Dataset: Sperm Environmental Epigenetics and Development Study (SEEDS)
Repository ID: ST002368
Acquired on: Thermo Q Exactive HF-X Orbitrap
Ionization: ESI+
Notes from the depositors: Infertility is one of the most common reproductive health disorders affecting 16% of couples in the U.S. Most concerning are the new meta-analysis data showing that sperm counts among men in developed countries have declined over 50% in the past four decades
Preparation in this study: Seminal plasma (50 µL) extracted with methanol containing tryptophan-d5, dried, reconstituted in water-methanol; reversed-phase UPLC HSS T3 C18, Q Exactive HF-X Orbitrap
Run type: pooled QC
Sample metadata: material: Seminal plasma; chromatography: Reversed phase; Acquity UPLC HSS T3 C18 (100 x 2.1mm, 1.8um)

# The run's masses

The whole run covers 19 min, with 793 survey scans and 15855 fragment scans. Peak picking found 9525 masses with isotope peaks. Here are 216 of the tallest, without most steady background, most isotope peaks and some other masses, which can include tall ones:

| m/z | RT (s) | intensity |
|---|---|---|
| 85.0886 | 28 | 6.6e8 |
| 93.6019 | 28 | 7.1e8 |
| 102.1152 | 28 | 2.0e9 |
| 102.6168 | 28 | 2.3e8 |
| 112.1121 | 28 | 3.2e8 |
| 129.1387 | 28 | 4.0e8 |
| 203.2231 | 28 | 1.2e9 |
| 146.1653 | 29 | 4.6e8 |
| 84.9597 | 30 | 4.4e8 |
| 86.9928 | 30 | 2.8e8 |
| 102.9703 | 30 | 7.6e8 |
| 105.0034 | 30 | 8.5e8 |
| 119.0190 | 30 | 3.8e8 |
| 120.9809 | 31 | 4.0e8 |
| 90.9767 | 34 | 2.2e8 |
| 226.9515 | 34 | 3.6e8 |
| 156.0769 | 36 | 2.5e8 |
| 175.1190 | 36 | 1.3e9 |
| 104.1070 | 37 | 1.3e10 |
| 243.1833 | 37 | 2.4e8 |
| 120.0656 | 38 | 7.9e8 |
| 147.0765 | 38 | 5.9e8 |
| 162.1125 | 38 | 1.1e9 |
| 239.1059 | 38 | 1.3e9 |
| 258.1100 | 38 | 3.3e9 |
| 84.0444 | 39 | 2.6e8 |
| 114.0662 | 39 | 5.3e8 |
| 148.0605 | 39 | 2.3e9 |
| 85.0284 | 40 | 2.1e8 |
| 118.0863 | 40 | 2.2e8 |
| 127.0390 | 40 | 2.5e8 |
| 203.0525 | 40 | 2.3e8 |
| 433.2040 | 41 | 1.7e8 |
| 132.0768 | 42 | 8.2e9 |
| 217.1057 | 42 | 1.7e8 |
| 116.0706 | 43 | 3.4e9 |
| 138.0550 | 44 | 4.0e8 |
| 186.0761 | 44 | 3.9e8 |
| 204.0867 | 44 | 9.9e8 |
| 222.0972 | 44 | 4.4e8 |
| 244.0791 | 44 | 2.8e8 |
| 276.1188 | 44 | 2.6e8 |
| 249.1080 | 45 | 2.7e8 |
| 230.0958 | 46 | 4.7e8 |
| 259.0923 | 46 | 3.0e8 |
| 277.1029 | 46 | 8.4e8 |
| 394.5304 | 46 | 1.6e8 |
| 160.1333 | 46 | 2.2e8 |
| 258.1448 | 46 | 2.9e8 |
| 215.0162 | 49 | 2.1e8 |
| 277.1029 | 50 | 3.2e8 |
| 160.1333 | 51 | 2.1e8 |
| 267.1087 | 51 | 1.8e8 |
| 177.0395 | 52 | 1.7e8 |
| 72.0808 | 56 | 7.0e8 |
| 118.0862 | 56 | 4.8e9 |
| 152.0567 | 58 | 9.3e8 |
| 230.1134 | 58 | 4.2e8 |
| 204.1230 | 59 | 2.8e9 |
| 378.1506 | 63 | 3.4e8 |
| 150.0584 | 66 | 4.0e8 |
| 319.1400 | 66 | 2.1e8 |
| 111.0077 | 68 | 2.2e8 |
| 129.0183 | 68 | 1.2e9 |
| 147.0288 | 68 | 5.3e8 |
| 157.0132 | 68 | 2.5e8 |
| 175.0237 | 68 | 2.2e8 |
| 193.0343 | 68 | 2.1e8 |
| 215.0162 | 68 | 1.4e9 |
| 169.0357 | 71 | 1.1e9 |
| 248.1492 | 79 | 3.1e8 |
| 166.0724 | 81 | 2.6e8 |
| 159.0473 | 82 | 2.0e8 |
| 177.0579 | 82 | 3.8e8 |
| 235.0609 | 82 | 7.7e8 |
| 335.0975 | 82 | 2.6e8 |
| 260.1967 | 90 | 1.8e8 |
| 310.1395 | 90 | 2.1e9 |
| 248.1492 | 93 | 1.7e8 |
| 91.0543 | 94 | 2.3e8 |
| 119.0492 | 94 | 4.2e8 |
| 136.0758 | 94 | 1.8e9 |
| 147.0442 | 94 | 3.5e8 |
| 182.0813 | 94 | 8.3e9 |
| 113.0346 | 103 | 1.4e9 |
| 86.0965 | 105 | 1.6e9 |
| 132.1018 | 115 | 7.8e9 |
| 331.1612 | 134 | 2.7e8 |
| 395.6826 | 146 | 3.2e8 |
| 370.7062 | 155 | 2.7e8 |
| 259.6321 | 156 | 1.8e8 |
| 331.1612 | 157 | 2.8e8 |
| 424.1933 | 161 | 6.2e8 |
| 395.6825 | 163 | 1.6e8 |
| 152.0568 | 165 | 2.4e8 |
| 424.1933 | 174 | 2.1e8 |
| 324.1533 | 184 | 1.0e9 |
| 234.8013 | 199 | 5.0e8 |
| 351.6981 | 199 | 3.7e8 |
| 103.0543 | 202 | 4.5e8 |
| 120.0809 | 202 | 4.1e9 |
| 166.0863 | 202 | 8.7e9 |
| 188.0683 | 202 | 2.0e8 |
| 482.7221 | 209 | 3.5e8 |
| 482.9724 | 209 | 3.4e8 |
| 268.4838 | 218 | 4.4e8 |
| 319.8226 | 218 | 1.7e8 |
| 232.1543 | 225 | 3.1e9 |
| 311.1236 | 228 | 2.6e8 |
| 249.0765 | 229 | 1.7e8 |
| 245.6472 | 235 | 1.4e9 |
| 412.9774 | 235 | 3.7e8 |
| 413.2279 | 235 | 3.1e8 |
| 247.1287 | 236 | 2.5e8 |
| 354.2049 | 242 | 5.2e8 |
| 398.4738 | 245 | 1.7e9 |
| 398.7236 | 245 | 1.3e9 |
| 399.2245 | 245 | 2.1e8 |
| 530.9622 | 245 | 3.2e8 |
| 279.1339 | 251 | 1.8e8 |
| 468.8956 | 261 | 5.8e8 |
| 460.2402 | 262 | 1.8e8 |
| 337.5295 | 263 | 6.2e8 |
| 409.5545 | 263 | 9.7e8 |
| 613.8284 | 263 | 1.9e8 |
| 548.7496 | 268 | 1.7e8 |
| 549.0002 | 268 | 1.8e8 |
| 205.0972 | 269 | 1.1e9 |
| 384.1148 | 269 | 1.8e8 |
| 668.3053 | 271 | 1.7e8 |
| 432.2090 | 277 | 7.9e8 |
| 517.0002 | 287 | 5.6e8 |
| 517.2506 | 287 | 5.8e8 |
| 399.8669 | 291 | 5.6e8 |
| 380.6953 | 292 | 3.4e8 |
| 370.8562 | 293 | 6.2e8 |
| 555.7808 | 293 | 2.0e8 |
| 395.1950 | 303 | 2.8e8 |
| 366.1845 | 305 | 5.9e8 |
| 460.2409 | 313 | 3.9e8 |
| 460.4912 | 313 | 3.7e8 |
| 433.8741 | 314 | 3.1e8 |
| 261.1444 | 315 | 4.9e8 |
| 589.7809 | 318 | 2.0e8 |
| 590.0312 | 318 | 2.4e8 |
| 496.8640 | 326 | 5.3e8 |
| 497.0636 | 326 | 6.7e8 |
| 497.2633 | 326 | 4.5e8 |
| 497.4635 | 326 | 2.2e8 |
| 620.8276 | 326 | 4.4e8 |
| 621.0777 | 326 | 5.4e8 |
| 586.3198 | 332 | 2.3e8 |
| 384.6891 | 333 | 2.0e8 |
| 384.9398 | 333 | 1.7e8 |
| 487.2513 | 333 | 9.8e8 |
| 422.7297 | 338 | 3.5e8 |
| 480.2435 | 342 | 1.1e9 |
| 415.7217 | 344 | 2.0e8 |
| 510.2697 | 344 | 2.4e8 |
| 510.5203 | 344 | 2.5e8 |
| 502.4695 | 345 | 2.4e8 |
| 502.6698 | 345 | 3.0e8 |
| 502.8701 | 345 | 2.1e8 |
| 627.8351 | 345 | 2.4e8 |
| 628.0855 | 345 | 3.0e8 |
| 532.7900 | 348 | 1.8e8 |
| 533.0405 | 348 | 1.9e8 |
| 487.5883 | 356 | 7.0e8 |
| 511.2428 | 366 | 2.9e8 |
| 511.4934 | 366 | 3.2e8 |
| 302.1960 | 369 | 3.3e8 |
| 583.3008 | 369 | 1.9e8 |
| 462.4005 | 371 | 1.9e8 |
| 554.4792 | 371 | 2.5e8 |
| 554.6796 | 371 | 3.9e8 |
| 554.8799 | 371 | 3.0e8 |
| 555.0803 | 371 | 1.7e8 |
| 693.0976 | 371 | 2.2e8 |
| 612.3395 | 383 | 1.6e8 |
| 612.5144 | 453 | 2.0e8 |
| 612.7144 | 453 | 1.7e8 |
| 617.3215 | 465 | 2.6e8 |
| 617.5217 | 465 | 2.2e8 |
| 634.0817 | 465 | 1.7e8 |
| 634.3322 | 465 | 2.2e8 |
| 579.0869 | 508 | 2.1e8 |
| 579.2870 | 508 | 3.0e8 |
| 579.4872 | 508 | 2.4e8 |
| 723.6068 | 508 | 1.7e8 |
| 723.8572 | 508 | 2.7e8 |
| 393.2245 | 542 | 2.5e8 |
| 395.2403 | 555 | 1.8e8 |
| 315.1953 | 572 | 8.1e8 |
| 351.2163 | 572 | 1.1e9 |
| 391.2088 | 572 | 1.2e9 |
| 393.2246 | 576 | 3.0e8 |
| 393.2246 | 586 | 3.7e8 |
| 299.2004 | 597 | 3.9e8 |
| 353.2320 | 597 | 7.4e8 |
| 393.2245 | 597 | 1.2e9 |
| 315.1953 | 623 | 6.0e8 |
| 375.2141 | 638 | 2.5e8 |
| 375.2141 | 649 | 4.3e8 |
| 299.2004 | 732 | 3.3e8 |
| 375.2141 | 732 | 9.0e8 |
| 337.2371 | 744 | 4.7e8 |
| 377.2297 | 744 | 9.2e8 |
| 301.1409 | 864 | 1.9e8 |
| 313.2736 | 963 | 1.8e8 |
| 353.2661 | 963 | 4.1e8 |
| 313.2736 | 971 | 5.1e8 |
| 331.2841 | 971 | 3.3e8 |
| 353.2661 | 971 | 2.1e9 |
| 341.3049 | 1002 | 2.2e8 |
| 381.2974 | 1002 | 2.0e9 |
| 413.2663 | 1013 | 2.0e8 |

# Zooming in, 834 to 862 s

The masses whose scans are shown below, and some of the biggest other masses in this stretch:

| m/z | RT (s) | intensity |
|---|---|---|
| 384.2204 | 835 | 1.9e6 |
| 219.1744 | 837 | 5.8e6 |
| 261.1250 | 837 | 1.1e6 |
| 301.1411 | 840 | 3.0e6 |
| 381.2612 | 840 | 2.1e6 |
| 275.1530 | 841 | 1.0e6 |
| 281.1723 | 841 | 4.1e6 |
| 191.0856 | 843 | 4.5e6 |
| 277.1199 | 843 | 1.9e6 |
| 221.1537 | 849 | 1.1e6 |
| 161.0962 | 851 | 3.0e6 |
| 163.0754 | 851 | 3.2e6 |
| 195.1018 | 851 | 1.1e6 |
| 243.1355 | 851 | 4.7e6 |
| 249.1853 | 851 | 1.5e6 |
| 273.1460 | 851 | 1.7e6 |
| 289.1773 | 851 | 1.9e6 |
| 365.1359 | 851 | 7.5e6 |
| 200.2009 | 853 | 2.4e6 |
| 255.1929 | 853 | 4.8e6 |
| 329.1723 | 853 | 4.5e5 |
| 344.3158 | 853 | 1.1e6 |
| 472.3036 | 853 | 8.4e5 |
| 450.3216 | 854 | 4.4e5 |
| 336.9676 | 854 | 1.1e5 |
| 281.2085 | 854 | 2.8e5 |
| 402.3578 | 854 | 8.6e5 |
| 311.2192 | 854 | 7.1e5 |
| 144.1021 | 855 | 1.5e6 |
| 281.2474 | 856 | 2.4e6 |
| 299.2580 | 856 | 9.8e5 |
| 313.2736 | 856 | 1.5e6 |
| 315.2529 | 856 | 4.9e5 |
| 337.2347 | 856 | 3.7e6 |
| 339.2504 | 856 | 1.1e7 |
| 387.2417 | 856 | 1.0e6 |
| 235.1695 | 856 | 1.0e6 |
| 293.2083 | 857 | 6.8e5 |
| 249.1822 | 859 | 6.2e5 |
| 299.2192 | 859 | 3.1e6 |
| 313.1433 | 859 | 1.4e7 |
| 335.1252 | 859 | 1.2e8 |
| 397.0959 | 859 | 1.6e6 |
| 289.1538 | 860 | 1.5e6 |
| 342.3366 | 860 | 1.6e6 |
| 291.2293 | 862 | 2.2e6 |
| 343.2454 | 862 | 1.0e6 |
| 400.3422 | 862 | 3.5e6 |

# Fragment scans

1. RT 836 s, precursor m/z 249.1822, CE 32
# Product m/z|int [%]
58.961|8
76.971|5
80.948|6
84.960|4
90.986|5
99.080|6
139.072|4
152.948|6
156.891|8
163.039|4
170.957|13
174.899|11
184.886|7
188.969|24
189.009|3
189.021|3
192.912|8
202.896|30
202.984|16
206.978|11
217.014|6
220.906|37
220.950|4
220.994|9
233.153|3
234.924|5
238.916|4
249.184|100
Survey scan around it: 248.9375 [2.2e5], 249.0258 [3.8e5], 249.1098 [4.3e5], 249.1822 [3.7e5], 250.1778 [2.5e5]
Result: Likely inorganic or metal-containing ion. The spectrum may be mixed.

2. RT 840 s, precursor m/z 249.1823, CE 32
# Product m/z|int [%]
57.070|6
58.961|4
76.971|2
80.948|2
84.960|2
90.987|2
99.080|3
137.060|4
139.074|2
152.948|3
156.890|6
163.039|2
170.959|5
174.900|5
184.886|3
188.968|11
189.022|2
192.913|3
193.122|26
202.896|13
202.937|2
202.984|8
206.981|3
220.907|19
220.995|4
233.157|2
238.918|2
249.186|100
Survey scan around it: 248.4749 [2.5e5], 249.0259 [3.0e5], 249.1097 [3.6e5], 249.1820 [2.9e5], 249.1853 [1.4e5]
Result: Likely inorganic or metal-containing ion. The spectrum may be mixed.

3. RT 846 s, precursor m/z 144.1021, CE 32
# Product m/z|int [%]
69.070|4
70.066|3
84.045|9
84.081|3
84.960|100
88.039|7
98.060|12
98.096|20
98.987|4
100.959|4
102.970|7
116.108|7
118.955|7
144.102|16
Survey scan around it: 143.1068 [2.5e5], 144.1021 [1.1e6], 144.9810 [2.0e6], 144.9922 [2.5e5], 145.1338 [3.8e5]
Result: The ion is C7H14NO2+. Much of the strong signal is not assigned to this ion.

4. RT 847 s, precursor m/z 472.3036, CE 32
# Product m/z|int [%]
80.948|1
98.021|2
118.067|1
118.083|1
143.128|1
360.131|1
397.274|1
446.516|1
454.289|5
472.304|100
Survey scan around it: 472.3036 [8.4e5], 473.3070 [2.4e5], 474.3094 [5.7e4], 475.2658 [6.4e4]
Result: The ion is C26H43NNaO5+. A better scan would help confirm this.

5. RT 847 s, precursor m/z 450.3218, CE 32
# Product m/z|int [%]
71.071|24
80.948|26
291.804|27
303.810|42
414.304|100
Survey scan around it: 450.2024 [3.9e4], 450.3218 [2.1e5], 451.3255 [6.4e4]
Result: Ion formula probably C26H44NO5+.

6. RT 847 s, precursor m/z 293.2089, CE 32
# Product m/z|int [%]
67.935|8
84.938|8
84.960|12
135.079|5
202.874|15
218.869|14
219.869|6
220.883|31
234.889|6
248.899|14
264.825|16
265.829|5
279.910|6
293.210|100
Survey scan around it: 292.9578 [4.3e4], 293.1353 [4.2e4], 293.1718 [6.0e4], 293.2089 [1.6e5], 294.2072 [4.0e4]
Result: The ion is C16H30NaO3+. This ion alone may not settle the call. The spectrum may be mixed.

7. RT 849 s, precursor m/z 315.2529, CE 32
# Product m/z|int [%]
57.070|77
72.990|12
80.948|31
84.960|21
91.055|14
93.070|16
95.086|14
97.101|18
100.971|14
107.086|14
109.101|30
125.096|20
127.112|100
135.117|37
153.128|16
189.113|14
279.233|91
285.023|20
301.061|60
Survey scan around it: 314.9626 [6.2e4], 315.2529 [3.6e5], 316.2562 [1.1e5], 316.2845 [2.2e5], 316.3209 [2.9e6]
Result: Ion C18H35O4+, likely [M+H]+ of C18H34O4; structure open.
Peak formulas, by exact mass:
- 279.233: C18H31O2+ (2 H2O lost)
- 153.128: C10H17O+
- 135.117: C10H15+
- 127.112: C8H15O+
- 125.096: C8H13O+
- 109.101: C8H13+
- 107.086: C8H11+
- 97.101: C7H13+
- 95.086: C7H11+
- 93.070: C7H9+
- 91.055: C7H7+
- 57.070: C4H9+

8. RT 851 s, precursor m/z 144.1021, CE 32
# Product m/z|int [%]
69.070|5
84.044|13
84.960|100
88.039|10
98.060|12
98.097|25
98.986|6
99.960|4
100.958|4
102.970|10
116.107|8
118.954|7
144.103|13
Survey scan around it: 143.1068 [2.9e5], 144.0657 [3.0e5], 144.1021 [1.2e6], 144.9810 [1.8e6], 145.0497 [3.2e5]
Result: The ion is C7H14NO2+. Much of the strong signal is not assigned to this ion.

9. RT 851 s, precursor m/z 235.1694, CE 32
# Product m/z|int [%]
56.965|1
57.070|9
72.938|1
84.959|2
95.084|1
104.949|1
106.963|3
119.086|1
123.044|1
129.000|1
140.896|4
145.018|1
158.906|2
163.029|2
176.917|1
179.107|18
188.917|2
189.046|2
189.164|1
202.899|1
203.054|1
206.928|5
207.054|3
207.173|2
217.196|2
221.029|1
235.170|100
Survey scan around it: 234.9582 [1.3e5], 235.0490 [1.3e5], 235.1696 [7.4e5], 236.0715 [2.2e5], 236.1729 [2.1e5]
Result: Ion C15H23O2+, likely [M+H]+ of C15H22O2; structure open.
Structure candidates for C15H22O2 [M+H]+, most likely first:
- 42% Petasol, C=C(C)C1CC2(C)C(=CC1=O)CCC(O)C2C
- 4% 3,5-Di-tert-butylsalicylaldehyde, CC(C)(C)c1cc(C=O)c(O)c(C(C)(C)C)c1
- 3% 3,5-Ditert-butyl-4-hydroxybenzaldehyde, CC(C)(C)c1cc(C=O)cc(C(C)(C)C)c1O
- 51% other
Peak formulas, by exact mass:
- 235.170: precursor
- 189.164: C14H21+ (CH2O2 lost)
- 179.107: C11H15O2+ (C4H8 lost)
- 123.044: C7H7O2+
- 57.070: C4H9+

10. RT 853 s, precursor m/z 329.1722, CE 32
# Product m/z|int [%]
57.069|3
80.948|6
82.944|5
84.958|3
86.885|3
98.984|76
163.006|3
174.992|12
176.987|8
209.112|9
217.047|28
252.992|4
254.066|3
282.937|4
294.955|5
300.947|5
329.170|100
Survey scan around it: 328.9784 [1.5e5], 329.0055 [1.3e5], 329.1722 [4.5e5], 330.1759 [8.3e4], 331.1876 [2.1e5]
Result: Candidate ion formulas, none certain: C13H30O7P+, score 0.33.

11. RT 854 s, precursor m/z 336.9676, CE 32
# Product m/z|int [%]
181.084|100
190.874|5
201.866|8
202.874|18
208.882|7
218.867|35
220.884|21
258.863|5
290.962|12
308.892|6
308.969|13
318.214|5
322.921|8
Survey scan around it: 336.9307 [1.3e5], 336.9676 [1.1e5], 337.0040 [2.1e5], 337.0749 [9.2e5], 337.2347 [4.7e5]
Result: Likely inorganic or metal-containing ion. The spectrum may be mixed.

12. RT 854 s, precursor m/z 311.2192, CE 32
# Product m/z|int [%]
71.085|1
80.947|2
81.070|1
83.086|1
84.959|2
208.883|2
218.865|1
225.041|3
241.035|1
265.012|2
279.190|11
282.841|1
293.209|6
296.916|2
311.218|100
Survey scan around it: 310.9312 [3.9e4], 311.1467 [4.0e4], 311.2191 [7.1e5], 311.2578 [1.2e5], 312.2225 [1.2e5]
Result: Precursor loses H2O to 293.209. Low-mass fragments fit 83.086 C6H11+, 81.070 C6H9+, 71.085 C5H11+.

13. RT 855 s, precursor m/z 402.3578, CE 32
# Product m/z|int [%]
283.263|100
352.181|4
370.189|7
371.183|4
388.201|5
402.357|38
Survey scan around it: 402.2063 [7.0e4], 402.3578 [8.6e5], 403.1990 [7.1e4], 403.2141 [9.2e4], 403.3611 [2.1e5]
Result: The ion is C23H48NO4+. A better scan would help confirm this.
Structure candidates, most likely first:
- 36% 2-hexadecanoyloxyethyl-bis(2-hydroxyethyl)-methylazanium, CCCCCCCCCCCCCCCC(=O)OCC[N+](C)(CCO)CCO as [M]+
- 4% 2-(2-prop-2-enoxyethoxy)ethyl hexadecanoate, C=CCOCCOCCOC(=O)CCCCCCCCCCCCCCC as [M+NH4]+
- 4% 2-[2-[2-(methylamino)ethoxy]ethoxy]ethyl hexadecanoate, CCCCCCCCCCCCCCCC(=O)OCCOCCOCCNC as [M+H]+
- 56% other
Peak formulas, by exact mass:
- 402.357: precursor
- 283.263: C18H35O2+

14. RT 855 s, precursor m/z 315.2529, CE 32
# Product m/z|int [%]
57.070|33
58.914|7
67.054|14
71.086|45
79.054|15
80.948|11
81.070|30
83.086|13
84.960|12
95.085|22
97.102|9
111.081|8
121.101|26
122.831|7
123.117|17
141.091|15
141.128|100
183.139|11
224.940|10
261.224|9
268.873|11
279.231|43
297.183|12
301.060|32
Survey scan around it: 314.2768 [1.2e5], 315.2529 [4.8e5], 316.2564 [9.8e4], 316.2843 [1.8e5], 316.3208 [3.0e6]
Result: Ion C18H35O4+, likely [M+H]+ of C18H34O4; structure open.
Structure candidates for C18H34O4 [M+H]+, most likely first:
- 24% 8-hydroxy-8-(3-octyloxiran-2-yl)octanoic acid, CCCCCCCCC1OC1C(O)CCCCCCC(=O)O
- 76% other
Peak formulas, by exact mass:
- 183.139: C11H19O2+
- 141.128: C9H17O+
- 141.091: C8H13O2+
- 123.117: C9H15+
- 121.101: C9H13+
- 111.081: C7H11O+
- 97.102: C7H13+
- 95.085: C7H11+
- 83.086: C6H11+
- 81.070: C6H9+
- 79.054: C6H7+
- 71.086: C5H11+
- 67.054: C5H7+
- 57.070: C4H9+

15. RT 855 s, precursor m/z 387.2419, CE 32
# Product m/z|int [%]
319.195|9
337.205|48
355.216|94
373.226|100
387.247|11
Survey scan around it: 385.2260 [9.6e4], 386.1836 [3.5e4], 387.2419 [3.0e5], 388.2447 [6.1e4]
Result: Candidate ion formulas, none certain: C22H37NaO2P+, score 0.09. Precursor loses CH4O to 355.216.

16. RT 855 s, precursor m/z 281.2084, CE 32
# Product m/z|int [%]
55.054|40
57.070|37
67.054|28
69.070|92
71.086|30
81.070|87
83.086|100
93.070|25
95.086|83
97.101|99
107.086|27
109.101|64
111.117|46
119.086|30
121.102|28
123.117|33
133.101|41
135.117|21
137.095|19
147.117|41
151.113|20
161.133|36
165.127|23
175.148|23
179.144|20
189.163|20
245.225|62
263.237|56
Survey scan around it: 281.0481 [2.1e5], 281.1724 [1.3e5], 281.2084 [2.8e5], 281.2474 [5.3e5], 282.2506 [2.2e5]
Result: Ion formula probably C17H29O3+. The spectrum may be mixed.
Peak formulas, by exact mass:
- 189.163: C14H21+ (C3H8O3 lost)
- 179.144: C12H19O+
- 175.148: C13H19+
- 165.127: C11H17O+
- 161.133: C12H17+
- 151.113: C10H15O+
- 147.117: C11H15+
- 137.095: C9H13O+
- 135.117: C10H15+
- 133.101: C10H13+
- 123.117: C9H15+
- 121.102: C9H13+
- 119.086: C9H11+
- 111.117: C8H15+
- 109.101: C8H13+
- 107.086: C8H11+
- 97.101: C7H13+
- 95.086: C7H11+
- 93.070: C7H9+
- 83.086: C6H11+
- 81.070: C6H9+
- 71.086: C5H11+
- 69.070: C5H9+
- 67.054: C5H7+
- 57.070: C4H9+
- 55.054: C4H7+

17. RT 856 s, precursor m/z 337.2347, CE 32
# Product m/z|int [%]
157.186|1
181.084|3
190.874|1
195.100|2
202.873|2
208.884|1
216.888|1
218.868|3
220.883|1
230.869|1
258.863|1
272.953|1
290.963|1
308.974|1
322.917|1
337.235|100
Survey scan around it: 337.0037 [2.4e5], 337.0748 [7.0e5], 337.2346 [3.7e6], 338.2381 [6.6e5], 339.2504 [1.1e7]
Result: Appears at about the same time as scan 7, and the two masses fit one molecule, C18H34O4, as [M+H]+ there and [M+Na]+ here. So this ion is probably C18H34NaO4+.

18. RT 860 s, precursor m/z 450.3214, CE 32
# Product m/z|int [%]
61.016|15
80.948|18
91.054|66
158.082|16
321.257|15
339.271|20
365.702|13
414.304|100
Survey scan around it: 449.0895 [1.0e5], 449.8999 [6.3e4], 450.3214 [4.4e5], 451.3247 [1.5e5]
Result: The ion is C26H44NO5+.

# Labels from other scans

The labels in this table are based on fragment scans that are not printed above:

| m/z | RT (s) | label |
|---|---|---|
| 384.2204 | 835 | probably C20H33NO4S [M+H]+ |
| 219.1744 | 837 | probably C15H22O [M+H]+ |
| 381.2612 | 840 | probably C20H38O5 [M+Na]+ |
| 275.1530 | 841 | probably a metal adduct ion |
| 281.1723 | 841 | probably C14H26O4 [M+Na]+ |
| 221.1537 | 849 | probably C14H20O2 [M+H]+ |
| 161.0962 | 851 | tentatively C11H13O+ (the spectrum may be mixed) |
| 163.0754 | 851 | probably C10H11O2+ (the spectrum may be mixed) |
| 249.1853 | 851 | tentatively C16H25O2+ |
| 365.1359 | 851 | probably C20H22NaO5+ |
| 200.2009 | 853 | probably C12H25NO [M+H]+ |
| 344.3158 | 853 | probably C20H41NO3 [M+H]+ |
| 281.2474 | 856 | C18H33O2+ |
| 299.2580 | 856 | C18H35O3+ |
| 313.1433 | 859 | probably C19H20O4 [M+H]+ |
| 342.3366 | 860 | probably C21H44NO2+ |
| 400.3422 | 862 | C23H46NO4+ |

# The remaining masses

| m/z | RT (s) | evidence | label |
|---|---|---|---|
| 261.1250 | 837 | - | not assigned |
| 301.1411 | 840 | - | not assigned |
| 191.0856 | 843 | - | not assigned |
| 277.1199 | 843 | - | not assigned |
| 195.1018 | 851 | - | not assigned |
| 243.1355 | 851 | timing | probably [M+Na]+ of the molecule that gives 221.1537 (C14H20O2) |
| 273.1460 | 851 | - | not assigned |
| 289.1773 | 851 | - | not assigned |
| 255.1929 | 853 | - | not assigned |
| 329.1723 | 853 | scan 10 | not assigned |
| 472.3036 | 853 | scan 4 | probably C26H43NNaO5+ |
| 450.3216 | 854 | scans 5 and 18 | tentatively C26H44NO5+ |
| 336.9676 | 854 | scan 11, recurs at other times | probably an inorganic or metal-containing ion (perhaps background, or a peak's tail) |
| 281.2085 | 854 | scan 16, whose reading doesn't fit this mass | not assigned |
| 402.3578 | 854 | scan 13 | probably C23H48NO4+ |
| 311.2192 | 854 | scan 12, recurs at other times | not assigned (perhaps background, or a peak's tail) |
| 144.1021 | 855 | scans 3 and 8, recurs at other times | probably C7H14NO2+ (the spectrum may be mixed) (perhaps background, or a peak's tail) |
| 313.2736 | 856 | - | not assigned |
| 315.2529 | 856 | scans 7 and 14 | probably C18H34O4 [M+H]+ |
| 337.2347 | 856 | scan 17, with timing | probably [M+Na]+ of the molecule that gives 315.2529 (C18H34O4) |
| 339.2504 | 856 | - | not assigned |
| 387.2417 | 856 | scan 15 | not assigned |
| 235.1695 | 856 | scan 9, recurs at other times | probably C15H22O2 [M+H]+ (perhaps background, or a peak's tail) |
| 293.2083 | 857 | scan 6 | probably C16H30NaO3+ (the spectrum may be mixed) |
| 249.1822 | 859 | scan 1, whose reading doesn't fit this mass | not assigned |
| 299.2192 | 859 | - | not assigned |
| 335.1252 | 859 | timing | probably [M+Na]+ of the molecule that gives 313.1433 (C19H20O4) |
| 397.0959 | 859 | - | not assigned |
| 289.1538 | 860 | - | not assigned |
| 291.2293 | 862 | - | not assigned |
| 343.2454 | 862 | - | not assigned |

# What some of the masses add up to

- At 849 s, 2 masses probably come from one molecule, C14H20O2: 221.1537 [M+H]+ and 243.1355 [M+Na]+.
- At 856 s, 2 masses probably come from one molecule, C18H34O4: 315.2529 [M+H]+ and 337.2347 [M+Na]+.
- At 859 s, 2 masses probably come from one molecule, C19H20O4: 313.1433 [M+H]+ and 335.1252 [M+Na]+.